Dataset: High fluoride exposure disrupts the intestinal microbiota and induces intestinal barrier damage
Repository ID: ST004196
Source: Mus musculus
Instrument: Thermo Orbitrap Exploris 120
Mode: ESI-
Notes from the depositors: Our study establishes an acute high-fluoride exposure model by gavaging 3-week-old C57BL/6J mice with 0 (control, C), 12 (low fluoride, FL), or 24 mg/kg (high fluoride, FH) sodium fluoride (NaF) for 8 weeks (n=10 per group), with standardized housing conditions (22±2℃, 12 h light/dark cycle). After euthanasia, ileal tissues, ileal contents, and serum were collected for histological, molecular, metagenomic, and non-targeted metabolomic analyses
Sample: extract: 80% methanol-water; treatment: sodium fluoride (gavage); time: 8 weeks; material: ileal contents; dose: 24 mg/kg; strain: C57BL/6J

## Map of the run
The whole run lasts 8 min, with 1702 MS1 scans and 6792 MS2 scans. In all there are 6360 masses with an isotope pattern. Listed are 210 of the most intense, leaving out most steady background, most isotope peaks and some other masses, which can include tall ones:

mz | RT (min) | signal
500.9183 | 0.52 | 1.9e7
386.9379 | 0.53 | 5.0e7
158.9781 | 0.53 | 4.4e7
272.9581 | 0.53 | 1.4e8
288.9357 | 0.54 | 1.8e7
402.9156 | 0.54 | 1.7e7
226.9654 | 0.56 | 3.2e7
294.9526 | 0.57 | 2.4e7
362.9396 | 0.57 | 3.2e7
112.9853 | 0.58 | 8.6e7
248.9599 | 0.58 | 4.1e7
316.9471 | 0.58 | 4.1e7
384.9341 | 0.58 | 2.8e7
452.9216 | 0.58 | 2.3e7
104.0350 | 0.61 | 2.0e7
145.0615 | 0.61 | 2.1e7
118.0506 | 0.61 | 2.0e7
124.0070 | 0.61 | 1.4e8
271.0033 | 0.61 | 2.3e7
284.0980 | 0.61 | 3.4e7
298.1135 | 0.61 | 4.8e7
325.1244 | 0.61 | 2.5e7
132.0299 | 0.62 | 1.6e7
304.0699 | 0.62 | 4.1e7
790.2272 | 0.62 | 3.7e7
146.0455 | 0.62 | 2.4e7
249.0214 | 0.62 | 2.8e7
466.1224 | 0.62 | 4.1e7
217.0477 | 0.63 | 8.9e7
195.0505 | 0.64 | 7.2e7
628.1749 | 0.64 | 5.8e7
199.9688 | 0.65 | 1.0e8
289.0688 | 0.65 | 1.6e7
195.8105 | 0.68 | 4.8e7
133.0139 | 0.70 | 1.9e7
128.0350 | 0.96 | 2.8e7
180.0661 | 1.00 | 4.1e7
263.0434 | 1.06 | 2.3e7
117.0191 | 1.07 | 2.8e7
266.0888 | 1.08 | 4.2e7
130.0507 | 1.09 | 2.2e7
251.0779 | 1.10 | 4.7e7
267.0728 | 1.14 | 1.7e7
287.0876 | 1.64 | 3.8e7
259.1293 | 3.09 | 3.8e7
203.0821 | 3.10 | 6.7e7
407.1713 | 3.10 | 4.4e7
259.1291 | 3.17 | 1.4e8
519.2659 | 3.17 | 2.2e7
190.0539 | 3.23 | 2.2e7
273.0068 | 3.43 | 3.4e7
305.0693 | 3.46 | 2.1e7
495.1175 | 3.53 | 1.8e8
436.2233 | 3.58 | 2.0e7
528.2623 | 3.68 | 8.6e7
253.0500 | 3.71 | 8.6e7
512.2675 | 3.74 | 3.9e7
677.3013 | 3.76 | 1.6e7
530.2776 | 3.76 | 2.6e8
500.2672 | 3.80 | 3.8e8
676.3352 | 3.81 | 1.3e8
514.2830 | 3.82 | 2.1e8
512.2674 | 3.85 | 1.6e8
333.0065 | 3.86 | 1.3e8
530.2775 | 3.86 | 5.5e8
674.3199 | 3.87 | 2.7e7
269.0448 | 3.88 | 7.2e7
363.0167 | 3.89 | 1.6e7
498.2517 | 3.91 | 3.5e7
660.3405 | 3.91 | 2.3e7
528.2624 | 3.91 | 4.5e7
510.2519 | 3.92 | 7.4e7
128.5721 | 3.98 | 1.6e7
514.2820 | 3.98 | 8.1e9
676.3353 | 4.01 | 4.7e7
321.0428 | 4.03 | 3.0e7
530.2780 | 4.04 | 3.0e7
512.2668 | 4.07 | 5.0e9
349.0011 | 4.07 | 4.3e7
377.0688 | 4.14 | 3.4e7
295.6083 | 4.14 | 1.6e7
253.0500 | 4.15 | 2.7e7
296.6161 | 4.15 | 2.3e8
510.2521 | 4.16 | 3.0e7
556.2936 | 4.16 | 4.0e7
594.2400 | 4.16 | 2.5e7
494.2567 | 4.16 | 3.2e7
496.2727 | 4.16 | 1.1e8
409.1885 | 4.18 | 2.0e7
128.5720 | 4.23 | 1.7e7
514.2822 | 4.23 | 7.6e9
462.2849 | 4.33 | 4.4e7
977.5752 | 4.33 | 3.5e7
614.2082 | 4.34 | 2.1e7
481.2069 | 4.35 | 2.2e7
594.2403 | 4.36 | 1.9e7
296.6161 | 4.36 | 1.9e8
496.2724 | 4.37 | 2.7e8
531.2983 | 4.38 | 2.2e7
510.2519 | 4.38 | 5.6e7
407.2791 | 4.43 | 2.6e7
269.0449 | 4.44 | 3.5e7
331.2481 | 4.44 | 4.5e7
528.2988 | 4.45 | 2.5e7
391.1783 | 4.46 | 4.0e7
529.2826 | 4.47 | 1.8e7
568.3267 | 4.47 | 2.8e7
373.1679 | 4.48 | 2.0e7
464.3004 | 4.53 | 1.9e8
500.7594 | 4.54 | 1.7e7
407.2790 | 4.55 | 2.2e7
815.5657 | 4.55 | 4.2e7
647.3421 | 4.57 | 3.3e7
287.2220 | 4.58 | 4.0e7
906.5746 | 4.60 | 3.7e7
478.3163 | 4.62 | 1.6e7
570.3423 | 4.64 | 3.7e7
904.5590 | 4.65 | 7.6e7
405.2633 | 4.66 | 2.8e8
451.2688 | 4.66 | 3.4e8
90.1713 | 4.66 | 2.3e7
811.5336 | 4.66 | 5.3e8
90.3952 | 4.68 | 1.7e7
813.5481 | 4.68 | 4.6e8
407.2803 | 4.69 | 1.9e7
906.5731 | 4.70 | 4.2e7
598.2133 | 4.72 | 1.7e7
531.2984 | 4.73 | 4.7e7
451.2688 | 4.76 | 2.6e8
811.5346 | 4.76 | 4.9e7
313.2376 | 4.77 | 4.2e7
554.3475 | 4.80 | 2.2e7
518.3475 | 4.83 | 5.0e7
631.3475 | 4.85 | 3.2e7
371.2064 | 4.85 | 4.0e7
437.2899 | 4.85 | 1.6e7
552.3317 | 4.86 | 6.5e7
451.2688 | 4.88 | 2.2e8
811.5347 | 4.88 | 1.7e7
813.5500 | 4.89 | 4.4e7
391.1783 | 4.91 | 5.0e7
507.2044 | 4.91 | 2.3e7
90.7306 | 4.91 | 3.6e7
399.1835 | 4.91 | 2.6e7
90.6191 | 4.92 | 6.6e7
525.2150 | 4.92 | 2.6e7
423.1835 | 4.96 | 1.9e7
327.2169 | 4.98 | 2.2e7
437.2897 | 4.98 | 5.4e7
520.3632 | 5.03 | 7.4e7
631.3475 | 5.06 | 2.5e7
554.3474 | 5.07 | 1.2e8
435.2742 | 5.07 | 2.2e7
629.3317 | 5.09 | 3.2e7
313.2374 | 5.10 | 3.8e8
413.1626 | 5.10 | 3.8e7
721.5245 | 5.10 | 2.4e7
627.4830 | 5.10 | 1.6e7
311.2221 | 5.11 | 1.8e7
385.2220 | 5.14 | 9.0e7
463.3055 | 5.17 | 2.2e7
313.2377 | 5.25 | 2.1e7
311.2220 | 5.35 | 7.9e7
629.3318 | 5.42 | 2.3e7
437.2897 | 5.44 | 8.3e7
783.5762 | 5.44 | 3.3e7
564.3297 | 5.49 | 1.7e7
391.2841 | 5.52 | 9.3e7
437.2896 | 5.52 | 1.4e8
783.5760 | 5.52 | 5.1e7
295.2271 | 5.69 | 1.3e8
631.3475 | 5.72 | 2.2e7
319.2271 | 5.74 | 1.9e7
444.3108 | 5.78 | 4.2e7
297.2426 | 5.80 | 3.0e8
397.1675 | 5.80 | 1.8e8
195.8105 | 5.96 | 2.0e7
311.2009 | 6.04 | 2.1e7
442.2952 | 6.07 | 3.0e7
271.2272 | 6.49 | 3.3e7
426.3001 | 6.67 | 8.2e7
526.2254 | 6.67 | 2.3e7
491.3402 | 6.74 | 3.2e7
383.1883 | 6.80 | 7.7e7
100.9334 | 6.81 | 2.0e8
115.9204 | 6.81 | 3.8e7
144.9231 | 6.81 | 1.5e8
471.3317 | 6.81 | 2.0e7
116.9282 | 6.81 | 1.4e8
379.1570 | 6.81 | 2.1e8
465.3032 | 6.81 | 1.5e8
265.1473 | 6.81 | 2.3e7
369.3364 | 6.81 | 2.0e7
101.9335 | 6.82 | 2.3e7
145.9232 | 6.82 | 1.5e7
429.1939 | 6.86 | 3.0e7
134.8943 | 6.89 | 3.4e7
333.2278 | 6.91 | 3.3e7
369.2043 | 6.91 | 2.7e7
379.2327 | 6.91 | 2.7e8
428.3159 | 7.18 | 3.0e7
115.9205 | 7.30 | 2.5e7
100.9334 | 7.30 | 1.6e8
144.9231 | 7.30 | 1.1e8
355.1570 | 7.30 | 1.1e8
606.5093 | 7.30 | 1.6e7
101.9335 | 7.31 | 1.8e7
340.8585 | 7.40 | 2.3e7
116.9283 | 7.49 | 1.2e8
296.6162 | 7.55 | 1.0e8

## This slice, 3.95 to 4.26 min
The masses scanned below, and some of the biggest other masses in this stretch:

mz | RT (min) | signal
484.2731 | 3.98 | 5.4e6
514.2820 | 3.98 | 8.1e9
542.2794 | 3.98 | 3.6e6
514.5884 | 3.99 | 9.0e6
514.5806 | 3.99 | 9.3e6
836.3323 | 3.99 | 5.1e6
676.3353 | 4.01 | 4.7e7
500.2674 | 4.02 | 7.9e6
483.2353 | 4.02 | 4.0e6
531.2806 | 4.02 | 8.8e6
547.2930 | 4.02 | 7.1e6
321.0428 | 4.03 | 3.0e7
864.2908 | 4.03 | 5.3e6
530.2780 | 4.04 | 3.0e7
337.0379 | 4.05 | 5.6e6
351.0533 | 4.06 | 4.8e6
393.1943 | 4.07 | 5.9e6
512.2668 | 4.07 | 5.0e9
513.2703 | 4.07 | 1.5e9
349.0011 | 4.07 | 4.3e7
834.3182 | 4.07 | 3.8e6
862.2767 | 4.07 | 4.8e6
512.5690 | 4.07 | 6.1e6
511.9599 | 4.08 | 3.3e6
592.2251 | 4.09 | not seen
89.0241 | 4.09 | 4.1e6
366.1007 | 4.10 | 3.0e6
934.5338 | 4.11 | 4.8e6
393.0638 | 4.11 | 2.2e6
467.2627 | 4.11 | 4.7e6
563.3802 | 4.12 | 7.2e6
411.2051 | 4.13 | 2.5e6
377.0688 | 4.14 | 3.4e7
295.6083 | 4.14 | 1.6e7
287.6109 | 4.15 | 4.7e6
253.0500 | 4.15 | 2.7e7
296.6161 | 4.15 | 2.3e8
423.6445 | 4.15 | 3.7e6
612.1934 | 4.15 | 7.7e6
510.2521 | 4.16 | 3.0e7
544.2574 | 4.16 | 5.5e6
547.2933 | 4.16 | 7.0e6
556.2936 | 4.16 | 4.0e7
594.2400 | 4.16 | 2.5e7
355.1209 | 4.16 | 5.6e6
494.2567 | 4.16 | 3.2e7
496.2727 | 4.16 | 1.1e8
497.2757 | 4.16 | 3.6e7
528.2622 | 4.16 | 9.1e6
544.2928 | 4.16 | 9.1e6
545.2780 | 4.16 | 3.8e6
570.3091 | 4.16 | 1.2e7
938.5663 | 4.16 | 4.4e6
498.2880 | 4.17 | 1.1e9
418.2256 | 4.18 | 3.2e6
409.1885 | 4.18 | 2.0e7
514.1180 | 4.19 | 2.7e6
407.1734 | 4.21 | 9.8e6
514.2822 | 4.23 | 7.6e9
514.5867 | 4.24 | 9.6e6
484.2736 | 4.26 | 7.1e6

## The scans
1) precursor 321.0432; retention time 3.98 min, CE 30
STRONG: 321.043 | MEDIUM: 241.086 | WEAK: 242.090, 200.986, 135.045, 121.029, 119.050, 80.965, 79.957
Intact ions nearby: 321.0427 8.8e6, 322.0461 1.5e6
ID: Ion formula C15H13O6S-; adduct and structure open. Estimated probability 1.00.
Fragment ions: m/z 80.965 HO3S- | m/z 121.029 C7H5O2- | m/z 241.086 C15H13O3- loss of SO3 | m/z 321.043 C15H13O6S- (precursor)

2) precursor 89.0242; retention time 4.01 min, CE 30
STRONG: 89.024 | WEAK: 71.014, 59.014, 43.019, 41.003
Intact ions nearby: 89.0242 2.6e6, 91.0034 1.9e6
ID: Ion formula C3H5O3-; adduct and structure open. Estimated probability 1.00.
Fragment ions: m/z 41.003 C2HO- loss of CH4O2 | m/z 43.019 C2H3O- loss of CH2O2 | m/z 59.014 C2H3O2- loss of CH2O | m/z 71.014 C3H3O2- loss of H2O | m/z 89.024 C3H5O3- (precursor)

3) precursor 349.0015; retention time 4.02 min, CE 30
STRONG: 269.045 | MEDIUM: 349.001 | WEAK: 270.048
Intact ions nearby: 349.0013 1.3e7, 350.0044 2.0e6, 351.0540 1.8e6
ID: C15H9O8S-; most likely C15H10O8S as [M-H]-. No structure assigned. Estimated probability 0.96.
Fragment ions: m/z 269.045 C15H9O5- loss of SO3 | m/z 349.001 C15H9O8S- (precursor)

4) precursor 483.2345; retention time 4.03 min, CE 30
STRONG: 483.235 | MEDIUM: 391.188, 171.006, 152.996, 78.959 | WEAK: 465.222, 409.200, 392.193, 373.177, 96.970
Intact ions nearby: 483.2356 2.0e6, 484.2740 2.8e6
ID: C21H40O10P-; most likely C21H41O10P as [M-H]-. No structure assigned. Estimated probability 0.80. Likely class: Glycerophospholipids.
Fragment ions: m/z 78.959 O3P- | m/z 152.996 C3H6O5P- | m/z 171.006 C3H8O6P- | m/z 391.188 C18H32O7P- loss of C3H8O3 | m/z 483.235 C21H40O10P- (precursor)

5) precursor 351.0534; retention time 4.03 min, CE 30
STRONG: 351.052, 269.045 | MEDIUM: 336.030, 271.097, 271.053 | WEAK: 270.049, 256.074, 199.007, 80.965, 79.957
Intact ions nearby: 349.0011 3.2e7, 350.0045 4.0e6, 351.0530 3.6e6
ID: C16H15O7S-; most likely C16H16O7S as [M-H]-. No structure assigned. Estimated probability 0.91.
Fragment ions: m/z 80.965 HO3S- | m/z 269.045 C15H9O5- | m/z 271.097 C16H15O4- loss of SO3 | m/z 336.030 C15H12O7S-• | m/z 351.052 C16H15O7S- (precursor)

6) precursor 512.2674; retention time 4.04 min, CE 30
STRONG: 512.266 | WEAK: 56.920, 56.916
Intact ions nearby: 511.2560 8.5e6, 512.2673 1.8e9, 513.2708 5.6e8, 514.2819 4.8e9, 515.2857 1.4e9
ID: Tentative composition C26H42NO7S-. This ion alone may not settle the call.

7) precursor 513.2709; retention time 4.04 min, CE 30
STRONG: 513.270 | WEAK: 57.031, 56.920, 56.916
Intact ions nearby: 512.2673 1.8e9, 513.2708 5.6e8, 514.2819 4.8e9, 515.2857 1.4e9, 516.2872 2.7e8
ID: Tentative composition C26H41O10-. This ion alone may not settle the call.

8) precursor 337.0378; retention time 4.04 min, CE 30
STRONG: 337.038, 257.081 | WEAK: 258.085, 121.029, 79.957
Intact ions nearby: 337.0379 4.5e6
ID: C15H13O7S-; most likely C15H14O7S as [M-H]-. No structure assigned. Estimated probability 0.98.
Fragment ions: m/z 257.081 C15H13O4- loss of SO3 | m/z 337.038 C15H13O7S- (precursor)

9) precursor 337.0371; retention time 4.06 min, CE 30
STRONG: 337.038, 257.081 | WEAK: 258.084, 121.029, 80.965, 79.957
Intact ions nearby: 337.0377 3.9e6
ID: C15H13O7S-; most likely C15H14O7S as [M-H]-. No structure assigned. Estimated probability 0.98.
Fragment ions: m/z 257.081 C15H13O4- loss of SO3 | m/z 337.038 C15H13O7S- (precursor)

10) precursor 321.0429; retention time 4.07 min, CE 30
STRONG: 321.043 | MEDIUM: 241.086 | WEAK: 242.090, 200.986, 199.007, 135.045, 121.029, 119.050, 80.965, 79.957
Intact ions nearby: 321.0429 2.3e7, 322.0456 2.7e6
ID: Ion formula C15H13O6S-; adduct and structure open. Estimated probability 1.00.
Fragment ions: m/z 121.029 C7H5O2- | m/z 241.086 C15H13O3- loss of SO3 | m/z 321.043 C15H13O6S- (precursor)

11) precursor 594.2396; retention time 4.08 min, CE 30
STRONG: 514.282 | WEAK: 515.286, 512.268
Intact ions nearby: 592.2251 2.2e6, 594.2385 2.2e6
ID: C26H44NO10S2-; most likely C26H45NO10S2 as [M-H]-. No structure assigned. Estimated probability 0.89. Likely class: Steroids and steroid derivatives.
Chance of each structure for C26H45NO10S2 [M-H]-: CC(CCC(=O)NCCS(=O)(=O)O)C1CCC2C3C(OS(=O)(=O)O)CC4CC(O)CCC4(C)C3CC(O)C12C (0.12) | CC(CCC(=O)NCCS(=O)(=O)O)C1CCC2C3C(OS(=O)(=O)O)C(O)C4CC(O)CCC4(C)C3CCC12C (0.10) | 3-Sulfocholyltaurine, CC(CCC(=O)NCCS(=O)(=O)O)C1CCC2C3C(O)CC4CC(OS(=O)(=O)O)CCC4(C)C3CC(O)C12C (0.10) | something else (0.68)
Fragment ions: m/z 514.282 C26H44NO7S- loss of SO3

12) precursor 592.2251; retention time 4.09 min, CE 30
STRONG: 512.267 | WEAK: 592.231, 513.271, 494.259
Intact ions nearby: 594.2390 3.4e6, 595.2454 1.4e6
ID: C26H42NO10S2-; most likely C26H43NO10S2 as [M-H]-. No structure assigned. Estimated probability 0.71. Likely class: Steroids and steroid derivatives.
Chance of each structure for C26H43NO10S2 [M-H]-: Taurocholenate sulfate, CC(C=CC(=O)NCCS(=O)(=O)O)C1CCC2C3C(O)CC4CC(OS(=O)(=O)O)CCC4(C)C3CC(O)C12C (0.19) | something else (0.81)
Fragment ions: m/z 512.267 C26H42NO7S- loss of SO3 | m/z 592.231 C26H42NO10S2- (precursor)

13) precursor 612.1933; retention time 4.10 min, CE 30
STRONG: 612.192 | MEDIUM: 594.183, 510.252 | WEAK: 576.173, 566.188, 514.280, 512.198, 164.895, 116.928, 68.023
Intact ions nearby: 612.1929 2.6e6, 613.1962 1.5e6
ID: Mass differences fit H2O to 594.183, 2 H2O to 576.173, CH2O2 to 566.188. Formula: undetermined. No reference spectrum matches.

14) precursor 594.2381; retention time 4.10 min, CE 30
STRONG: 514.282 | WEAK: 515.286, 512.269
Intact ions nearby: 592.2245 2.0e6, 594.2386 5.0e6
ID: C26H44NO10S2-; most likely C26H45NO10S2 as [M-H]-. No structure assigned. Estimated probability 0.89. Likely class: Steroids and steroid derivatives.
Chance of each structure for C26H45NO10S2 [M-H]-: CC(CCC(=O)NCCS(=O)(=O)O)C1CCC2C3C(OS(=O)(=O)O)CC4CC(O)CCC4(C)C3CC(O)C12C (0.12) | CC(CCC(=O)NCCS(=O)(=O)O)C1CCC2C3C(OS(=O)(=O)O)C(O)C4CC(O)CCC4(C)C3CCC12C (0.10) | 3-Sulfocholyltaurine, CC(CCC(=O)NCCS(=O)(=O)O)C1CCC2C3C(O)CC4CC(OS(=O)(=O)O)CCC4(C)C3CC(O)C12C (0.10) | something else (0.68)
Fragment ions: m/z 514.282 C26H44NO7S- loss of SO3

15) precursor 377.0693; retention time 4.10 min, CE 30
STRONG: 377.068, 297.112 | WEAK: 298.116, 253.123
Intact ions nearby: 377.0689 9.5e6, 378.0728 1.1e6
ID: C18H17O7S-; most likely C18H18O7S as [M-H]-. No structure assigned. Estimated probability 0.96.
Fragment ions: m/z 297.112 C18H17O4- loss of SO3 | m/z 377.068 C18H17O7S- (precursor)

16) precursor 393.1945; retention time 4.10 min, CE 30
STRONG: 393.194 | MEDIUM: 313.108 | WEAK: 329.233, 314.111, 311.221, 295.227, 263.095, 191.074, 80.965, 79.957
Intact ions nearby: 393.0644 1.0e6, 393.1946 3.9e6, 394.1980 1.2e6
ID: C18H33O7S-; most likely C18H34O7S as [M-H]-. No structure assigned. A better scan would help confirm this. Estimated probability 0.92.
Fragment ions: m/z 80.965 HO3S- | m/z 263.095 C11H19O5S- loss of C7H14O2 | m/z 295.227 C18H31O3- loss of H2O4S | m/z 329.233 C18H33O5- loss of O2S | m/z 393.194 C18H33O7S- (precursor)

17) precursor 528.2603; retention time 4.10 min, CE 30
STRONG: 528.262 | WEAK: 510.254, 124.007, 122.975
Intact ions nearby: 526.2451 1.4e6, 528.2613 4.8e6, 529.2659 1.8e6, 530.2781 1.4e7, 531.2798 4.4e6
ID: Tentative composition C26H42NO8S-. Estimated probability 0.52. Likely class: Steroids and steroid derivatives.
Fragment ions: m/z 122.975 C2H3O4S- | m/z 124.007 C2H6NO3S- | m/z 528.262 C26H42NO8S- (precursor)

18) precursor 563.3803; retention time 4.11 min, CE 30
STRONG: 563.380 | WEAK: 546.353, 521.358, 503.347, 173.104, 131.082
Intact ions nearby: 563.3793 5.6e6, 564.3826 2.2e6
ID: Likely Arg-CA, CC(CCC(=O)NC(CCCNC(=N)N)C(=O)O)C1CCC2C3C(O)CC4CC(O)CCC4(C)C3CC(O)C12C or a close isomer (C30H52N4O6, [M-H]-). Estimated probability 0.88.
Fragment ions: m/z 131.082 C5H11N2O2- | m/z 173.104 C6H13N4O2- | m/z 503.347 C29H47N2O5- loss of CH4N2O | m/z 521.358 C29H49N2O6- loss of CH2N2 | m/z 546.353 C30H48N3O6- loss of NH3 | m/z 563.380 C30H51N4O6- (precursor)

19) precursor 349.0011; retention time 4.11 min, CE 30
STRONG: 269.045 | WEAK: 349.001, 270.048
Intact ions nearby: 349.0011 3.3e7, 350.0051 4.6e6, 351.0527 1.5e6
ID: C15H9O8S-; most likely C15H10O8S as [M-H]-. No structure assigned. Estimated probability 0.96.
Fragment ions: m/z 269.045 C15H9O5- loss of SO3 | m/z 349.001 C15H9O8S- (precursor)

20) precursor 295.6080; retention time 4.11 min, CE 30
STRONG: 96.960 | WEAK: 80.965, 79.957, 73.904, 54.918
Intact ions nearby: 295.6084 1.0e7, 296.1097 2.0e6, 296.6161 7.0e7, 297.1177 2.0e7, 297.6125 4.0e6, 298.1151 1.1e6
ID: Likely multiply charged ion. This ion alone may not settle the call. Estimated probability 0.90.

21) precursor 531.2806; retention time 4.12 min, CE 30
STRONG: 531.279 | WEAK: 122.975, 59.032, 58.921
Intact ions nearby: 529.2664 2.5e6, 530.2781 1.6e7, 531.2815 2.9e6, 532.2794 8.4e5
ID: Tentative composition C26H44NO8S-. The selected precursor is its M+1 isotope peak.

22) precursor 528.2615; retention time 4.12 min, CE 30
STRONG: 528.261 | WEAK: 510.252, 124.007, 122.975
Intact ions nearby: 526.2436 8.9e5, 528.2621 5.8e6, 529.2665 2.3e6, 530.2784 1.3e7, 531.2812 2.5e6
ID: Tentative composition C26H42NO8S-. Estimated probability 0.52. Likely class: Steroids and steroid derivatives.
Fragment ions: m/z 122.975 C2H3O4S- | m/z 124.007 C2H6NO3S- | m/z 510.252 C26H40NO7S- loss of H2O | m/z 528.261 C26H42NO8S- (precursor)

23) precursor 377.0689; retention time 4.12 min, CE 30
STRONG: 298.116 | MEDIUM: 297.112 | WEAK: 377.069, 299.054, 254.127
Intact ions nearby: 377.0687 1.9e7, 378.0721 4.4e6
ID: Ion formula C18H17O7S-; adduct and structure open. A better scan would help confirm this. Much of the strong signal is not assigned to this ion.

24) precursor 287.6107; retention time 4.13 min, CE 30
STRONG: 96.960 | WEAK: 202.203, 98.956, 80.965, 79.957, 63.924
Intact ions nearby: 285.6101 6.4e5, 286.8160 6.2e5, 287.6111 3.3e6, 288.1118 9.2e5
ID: Likely multiply charged ion. This ion alone may not settle the call. Estimated probability 0.90.

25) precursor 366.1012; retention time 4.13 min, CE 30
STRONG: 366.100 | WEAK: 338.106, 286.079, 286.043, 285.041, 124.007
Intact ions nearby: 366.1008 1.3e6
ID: Mass differences fit CO to 338.106. Tentative formulas, best first: C17H18ClFN3O3- 0.25; C16H18FN3O4P- 0.18. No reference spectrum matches.

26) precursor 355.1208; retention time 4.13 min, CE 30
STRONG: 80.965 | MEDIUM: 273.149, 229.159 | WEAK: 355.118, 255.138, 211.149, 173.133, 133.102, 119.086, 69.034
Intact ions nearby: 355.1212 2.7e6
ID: Tentative formulas, best first: C17H23O6S- 0.77. If right, neutral C17H24O6S, [M-H]-. If C17H23O6S-: peaks explained: 273.149 C17H21O3-, 255.138 C17H19O2-, 229.159 C16H21O-, 211.149 C16H19-, 173.133 C13H17-, 133.102 C10H13-, 119.086 C9H11-, 80.965 HO3S-, 69.034 C4H5O-. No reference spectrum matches.

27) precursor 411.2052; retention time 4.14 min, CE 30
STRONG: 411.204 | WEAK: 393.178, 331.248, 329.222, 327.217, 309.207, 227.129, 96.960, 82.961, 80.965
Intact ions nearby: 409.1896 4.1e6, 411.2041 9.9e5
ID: Tentative composition C18H35O8S-. This ion alone may not settle the call. Estimated probability 0.70.
Fragment ions: m/z 80.965 HO3S- | m/z 96.960 HO4S- | m/z 227.129 C12H19O4- | m/z 309.207 C18H29O4- | m/z 327.217 C18H31O5- | m/z 331.248 C18H35O5- loss of SO3 | m/z 411.204 C18H35O8S- (precursor)

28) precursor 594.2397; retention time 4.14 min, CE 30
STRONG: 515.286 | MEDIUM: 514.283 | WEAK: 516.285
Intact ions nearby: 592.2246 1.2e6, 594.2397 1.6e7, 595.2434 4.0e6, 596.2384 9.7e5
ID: Tentative composition C26H44NO10S2-. Estimated probability 0.59.
Fragment ions: m/z 514.283 C26H44NO7S- loss of SO3 | m/z 515.286 C26H43O10- loss of HNS2

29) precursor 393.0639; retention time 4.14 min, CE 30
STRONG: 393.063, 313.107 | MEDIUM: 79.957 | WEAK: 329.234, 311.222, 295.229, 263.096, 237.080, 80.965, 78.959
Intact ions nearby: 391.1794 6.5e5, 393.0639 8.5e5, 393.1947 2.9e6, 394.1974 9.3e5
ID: C18H17O8S-; most likely C18H18O8S as [M-H]-. No structure assigned. Estimated probability 0.95.
Fragment ions: m/z 80.965 HO3S- | m/z 313.107 C18H17O5- loss of SO3 | m/z 393.063 C18H17O8S- (precursor)

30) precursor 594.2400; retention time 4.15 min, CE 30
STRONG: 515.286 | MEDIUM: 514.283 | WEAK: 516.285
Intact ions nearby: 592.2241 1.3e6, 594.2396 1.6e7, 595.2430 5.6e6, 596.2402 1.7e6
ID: Tentative composition C26H44NO10S2-. Estimated probability 0.59.
Fragment ions: m/z 514.283 C26H44NO7S- loss of SO3 | m/z 515.286 C26H43O10- loss of HNS2

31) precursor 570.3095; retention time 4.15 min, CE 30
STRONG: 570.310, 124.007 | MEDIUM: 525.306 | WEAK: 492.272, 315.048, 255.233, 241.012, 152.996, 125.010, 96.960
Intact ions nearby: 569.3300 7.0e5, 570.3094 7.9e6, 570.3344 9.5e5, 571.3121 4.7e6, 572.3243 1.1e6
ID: C29H48NO8S-; most likely C29H49NO8S as [M-H]-. No structure assigned. A better scan would help confirm this. Estimated probability 0.79.
Fragment ions: m/z 96.960 HO4S- | m/z 124.007 C2H6NO3S- | m/z 255.233 C16H31O2- | m/z 570.310 C29H48NO8S- (precursor)

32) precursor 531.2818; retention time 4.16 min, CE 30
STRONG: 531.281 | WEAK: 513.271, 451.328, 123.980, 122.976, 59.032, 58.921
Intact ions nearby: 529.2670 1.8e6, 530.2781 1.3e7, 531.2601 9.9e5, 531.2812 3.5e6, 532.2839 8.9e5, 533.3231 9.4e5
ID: C26H44NO8S-; most likely C26H45NO8S as [M-H]-. No structure assigned. Estimated probability 0.70. Likely class: Steroids and steroid derivatives. The selected precursor is its M+1 isotope peak.

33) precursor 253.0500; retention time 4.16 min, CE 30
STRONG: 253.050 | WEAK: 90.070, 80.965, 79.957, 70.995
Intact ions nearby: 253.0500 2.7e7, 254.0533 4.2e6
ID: Tentative composition C15H9O4-. May be an in-source fragment.

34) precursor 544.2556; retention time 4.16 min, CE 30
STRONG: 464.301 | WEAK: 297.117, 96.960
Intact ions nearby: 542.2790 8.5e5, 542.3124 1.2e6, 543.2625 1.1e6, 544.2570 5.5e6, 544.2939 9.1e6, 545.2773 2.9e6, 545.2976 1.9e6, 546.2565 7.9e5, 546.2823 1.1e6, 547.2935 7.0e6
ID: Ion formula C26H42NO9S-; adduct and structure open. Estimated probability 0.99. Likely class: Steroids and steroid derivatives.
Fragment ions: m/z 96.960 HO4S- | m/z 464.301 C26H42NO6- loss of SO3

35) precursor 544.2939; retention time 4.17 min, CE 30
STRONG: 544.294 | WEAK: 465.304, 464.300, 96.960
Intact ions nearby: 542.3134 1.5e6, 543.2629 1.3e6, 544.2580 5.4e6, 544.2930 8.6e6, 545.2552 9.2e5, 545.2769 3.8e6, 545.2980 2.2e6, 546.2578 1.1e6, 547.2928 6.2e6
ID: Tentative composition C27H46NO8S-. This ion alone may not settle the call. Estimated probability 0.75.
Fragment ions: m/z 96.960 HO4S- | m/z 464.300 C26H42NO6- loss of CH4O2S | m/z 544.294 C27H46NO8S- (precursor)

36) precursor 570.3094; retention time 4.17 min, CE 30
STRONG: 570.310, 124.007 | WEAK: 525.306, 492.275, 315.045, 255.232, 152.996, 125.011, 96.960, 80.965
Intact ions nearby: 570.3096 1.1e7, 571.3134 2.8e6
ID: C29H48NO8S-; most likely C29H49NO8S as [M-H]-. No structure assigned. A better scan would help confirm this. Estimated probability 0.79.
Fragment ions: m/z 80.965 HO3S- | m/z 96.960 HO4S- | m/z 124.007 C2H6NO3S- | m/z 255.232 C16H31O2- | m/z 570.310 C29H48NO8S- (precursor)

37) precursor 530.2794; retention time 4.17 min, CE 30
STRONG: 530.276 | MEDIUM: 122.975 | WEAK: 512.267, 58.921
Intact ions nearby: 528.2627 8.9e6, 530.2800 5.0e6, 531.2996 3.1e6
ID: Tentative composition C26H44NO8S-. Estimated probability 0.76. Likely class: Steroids and steroid derivatives. A better scan would help confirm this.
Fragment ions: m/z 122.975 C2H3O4S- | m/z 512.267 C26H42NO7S- loss of H2O | m/z 530.276 C26H44NO8S- (precursor)

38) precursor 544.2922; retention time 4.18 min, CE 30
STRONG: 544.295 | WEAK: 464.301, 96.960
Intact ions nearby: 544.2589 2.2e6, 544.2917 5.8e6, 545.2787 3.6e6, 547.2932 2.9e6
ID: Tentative composition C27H46NO8S-. This ion alone may not settle the call. Estimated probability 0.75.
Fragment ions: m/z 96.960 HO4S- | m/z 464.301 C26H42NO6- loss of CH4O2S | m/z 544.295 C27H46NO8S- (precursor)

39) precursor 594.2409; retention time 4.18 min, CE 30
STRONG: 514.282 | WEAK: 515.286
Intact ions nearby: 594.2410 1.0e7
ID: C26H44NO10S2-; most likely C26H45NO10S2 as [M-H]-. No structure assigned. Estimated probability 0.89.
Chance of each structure for C26H45NO10S2 [M-H]-: CC(CCC(=O)NCCS(=O)(=O)O)C1CCC2C3C(OS(=O)(=O)O)CC4CC(O)CCC4(C)C3CC(O)C12C (0.12) | CC(CCC(=O)NCCS(=O)(=O)O)C1CCC2C3C(OS(=O)(=O)O)C(O)C4CC(O)CCC4(C)C3CCC12C (0.10) | 3-Sulfocholyltaurine, CC(CCC(=O)NCCS(=O)(=O)O)C1CCC2C3C(O)CC4CC(OS(=O)(=O)O)CCC4(C)C3CC(O)C12C (0.10) | something else (0.68)
Fragment ions: m/z 514.282 C26H44NO7S- loss of SO3

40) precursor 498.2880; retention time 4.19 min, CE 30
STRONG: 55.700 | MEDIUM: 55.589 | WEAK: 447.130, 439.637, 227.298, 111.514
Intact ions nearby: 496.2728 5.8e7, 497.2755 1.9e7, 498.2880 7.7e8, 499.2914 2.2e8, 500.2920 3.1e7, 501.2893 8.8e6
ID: Tentative composition C26H44NO6S-. A better scan would help confirm this. Much of the strong signal is not assigned to this ion.

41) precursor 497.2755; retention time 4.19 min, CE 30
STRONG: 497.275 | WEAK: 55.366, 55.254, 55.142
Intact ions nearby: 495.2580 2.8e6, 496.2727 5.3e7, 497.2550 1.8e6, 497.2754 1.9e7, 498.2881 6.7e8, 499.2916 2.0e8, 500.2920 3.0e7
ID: Tentative composition C26H41O9-. This ion alone may not settle the call.

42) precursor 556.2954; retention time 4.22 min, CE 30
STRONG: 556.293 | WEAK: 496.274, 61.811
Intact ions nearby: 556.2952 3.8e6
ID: Tentative composition C28H46NO8S-. A better scan would help confirm this.

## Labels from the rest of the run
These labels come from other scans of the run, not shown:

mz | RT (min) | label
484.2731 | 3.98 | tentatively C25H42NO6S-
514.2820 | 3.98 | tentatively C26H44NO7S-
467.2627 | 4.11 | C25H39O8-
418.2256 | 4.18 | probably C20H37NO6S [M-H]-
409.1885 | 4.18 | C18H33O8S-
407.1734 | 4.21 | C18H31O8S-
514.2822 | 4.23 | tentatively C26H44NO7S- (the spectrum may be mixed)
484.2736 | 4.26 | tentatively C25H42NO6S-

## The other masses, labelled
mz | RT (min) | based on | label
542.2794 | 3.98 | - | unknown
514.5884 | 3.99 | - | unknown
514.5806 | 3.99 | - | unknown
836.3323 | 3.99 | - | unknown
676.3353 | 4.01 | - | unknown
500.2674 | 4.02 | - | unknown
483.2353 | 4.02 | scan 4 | probably C21H41O10P [M-H]-
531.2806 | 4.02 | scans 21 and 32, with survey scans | probably an isotope peak of 530.2780
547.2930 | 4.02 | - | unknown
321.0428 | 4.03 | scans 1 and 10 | C15H13O6S-
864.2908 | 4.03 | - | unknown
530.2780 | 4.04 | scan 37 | tentatively C26H44NO8S-
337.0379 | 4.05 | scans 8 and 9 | probably C15H14O7S [M-H]-
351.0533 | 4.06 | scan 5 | probably C16H16O7S [M-H]-
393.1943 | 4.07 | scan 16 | probably C18H34O7S [M-H]-
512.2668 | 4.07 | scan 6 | tentatively C26H42NO7S-
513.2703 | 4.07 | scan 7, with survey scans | probably an isotope peak of 512.2668, and not the ion that its scan alone suggests
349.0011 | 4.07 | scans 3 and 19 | probably C15H10O8S [M-H]-
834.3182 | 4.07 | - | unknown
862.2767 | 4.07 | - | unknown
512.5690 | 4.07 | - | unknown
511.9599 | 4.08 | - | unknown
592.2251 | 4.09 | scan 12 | probably C26H43NO10S2 [M-H]- (not in the survey scan, so doubtful)
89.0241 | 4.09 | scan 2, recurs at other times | C3H5O3- (perhaps background, or a peak's tail)
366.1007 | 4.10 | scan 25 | unknown
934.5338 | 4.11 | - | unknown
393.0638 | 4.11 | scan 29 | probably C18H18O8S [M-H]-
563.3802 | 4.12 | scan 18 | likely Arg-CA or an isomer, C30H52N4O6 [M-H]-
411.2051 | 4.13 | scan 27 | tentatively C18H35O8S-
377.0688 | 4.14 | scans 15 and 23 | probably C18H18O7S [M-H]-
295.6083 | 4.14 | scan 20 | probably a multiply charged ion
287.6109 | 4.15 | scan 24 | probably a multiply charged ion
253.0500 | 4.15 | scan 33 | tentatively C15H9O4-
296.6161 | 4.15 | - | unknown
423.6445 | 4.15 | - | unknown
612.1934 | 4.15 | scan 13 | unknown
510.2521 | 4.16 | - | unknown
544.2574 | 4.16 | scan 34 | C26H42NO9S-
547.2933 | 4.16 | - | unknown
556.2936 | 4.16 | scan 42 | tentatively C28H46NO8S-
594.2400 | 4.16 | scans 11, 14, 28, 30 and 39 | probably C26H45NO10S2 [M-H]-
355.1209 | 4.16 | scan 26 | unknown
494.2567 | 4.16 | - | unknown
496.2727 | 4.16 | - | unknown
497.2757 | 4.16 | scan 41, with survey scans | probably an isotope peak of 496.2727, and not the ion that its scan alone suggests
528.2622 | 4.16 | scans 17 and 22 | tentatively C26H42NO8S-
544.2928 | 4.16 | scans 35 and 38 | tentatively C27H46NO8S-
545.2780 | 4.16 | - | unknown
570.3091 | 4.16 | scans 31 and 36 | probably C29H49NO8S [M-H]-
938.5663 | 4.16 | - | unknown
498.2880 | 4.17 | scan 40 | tentatively C26H44NO6S- (the spectrum may be mixed)
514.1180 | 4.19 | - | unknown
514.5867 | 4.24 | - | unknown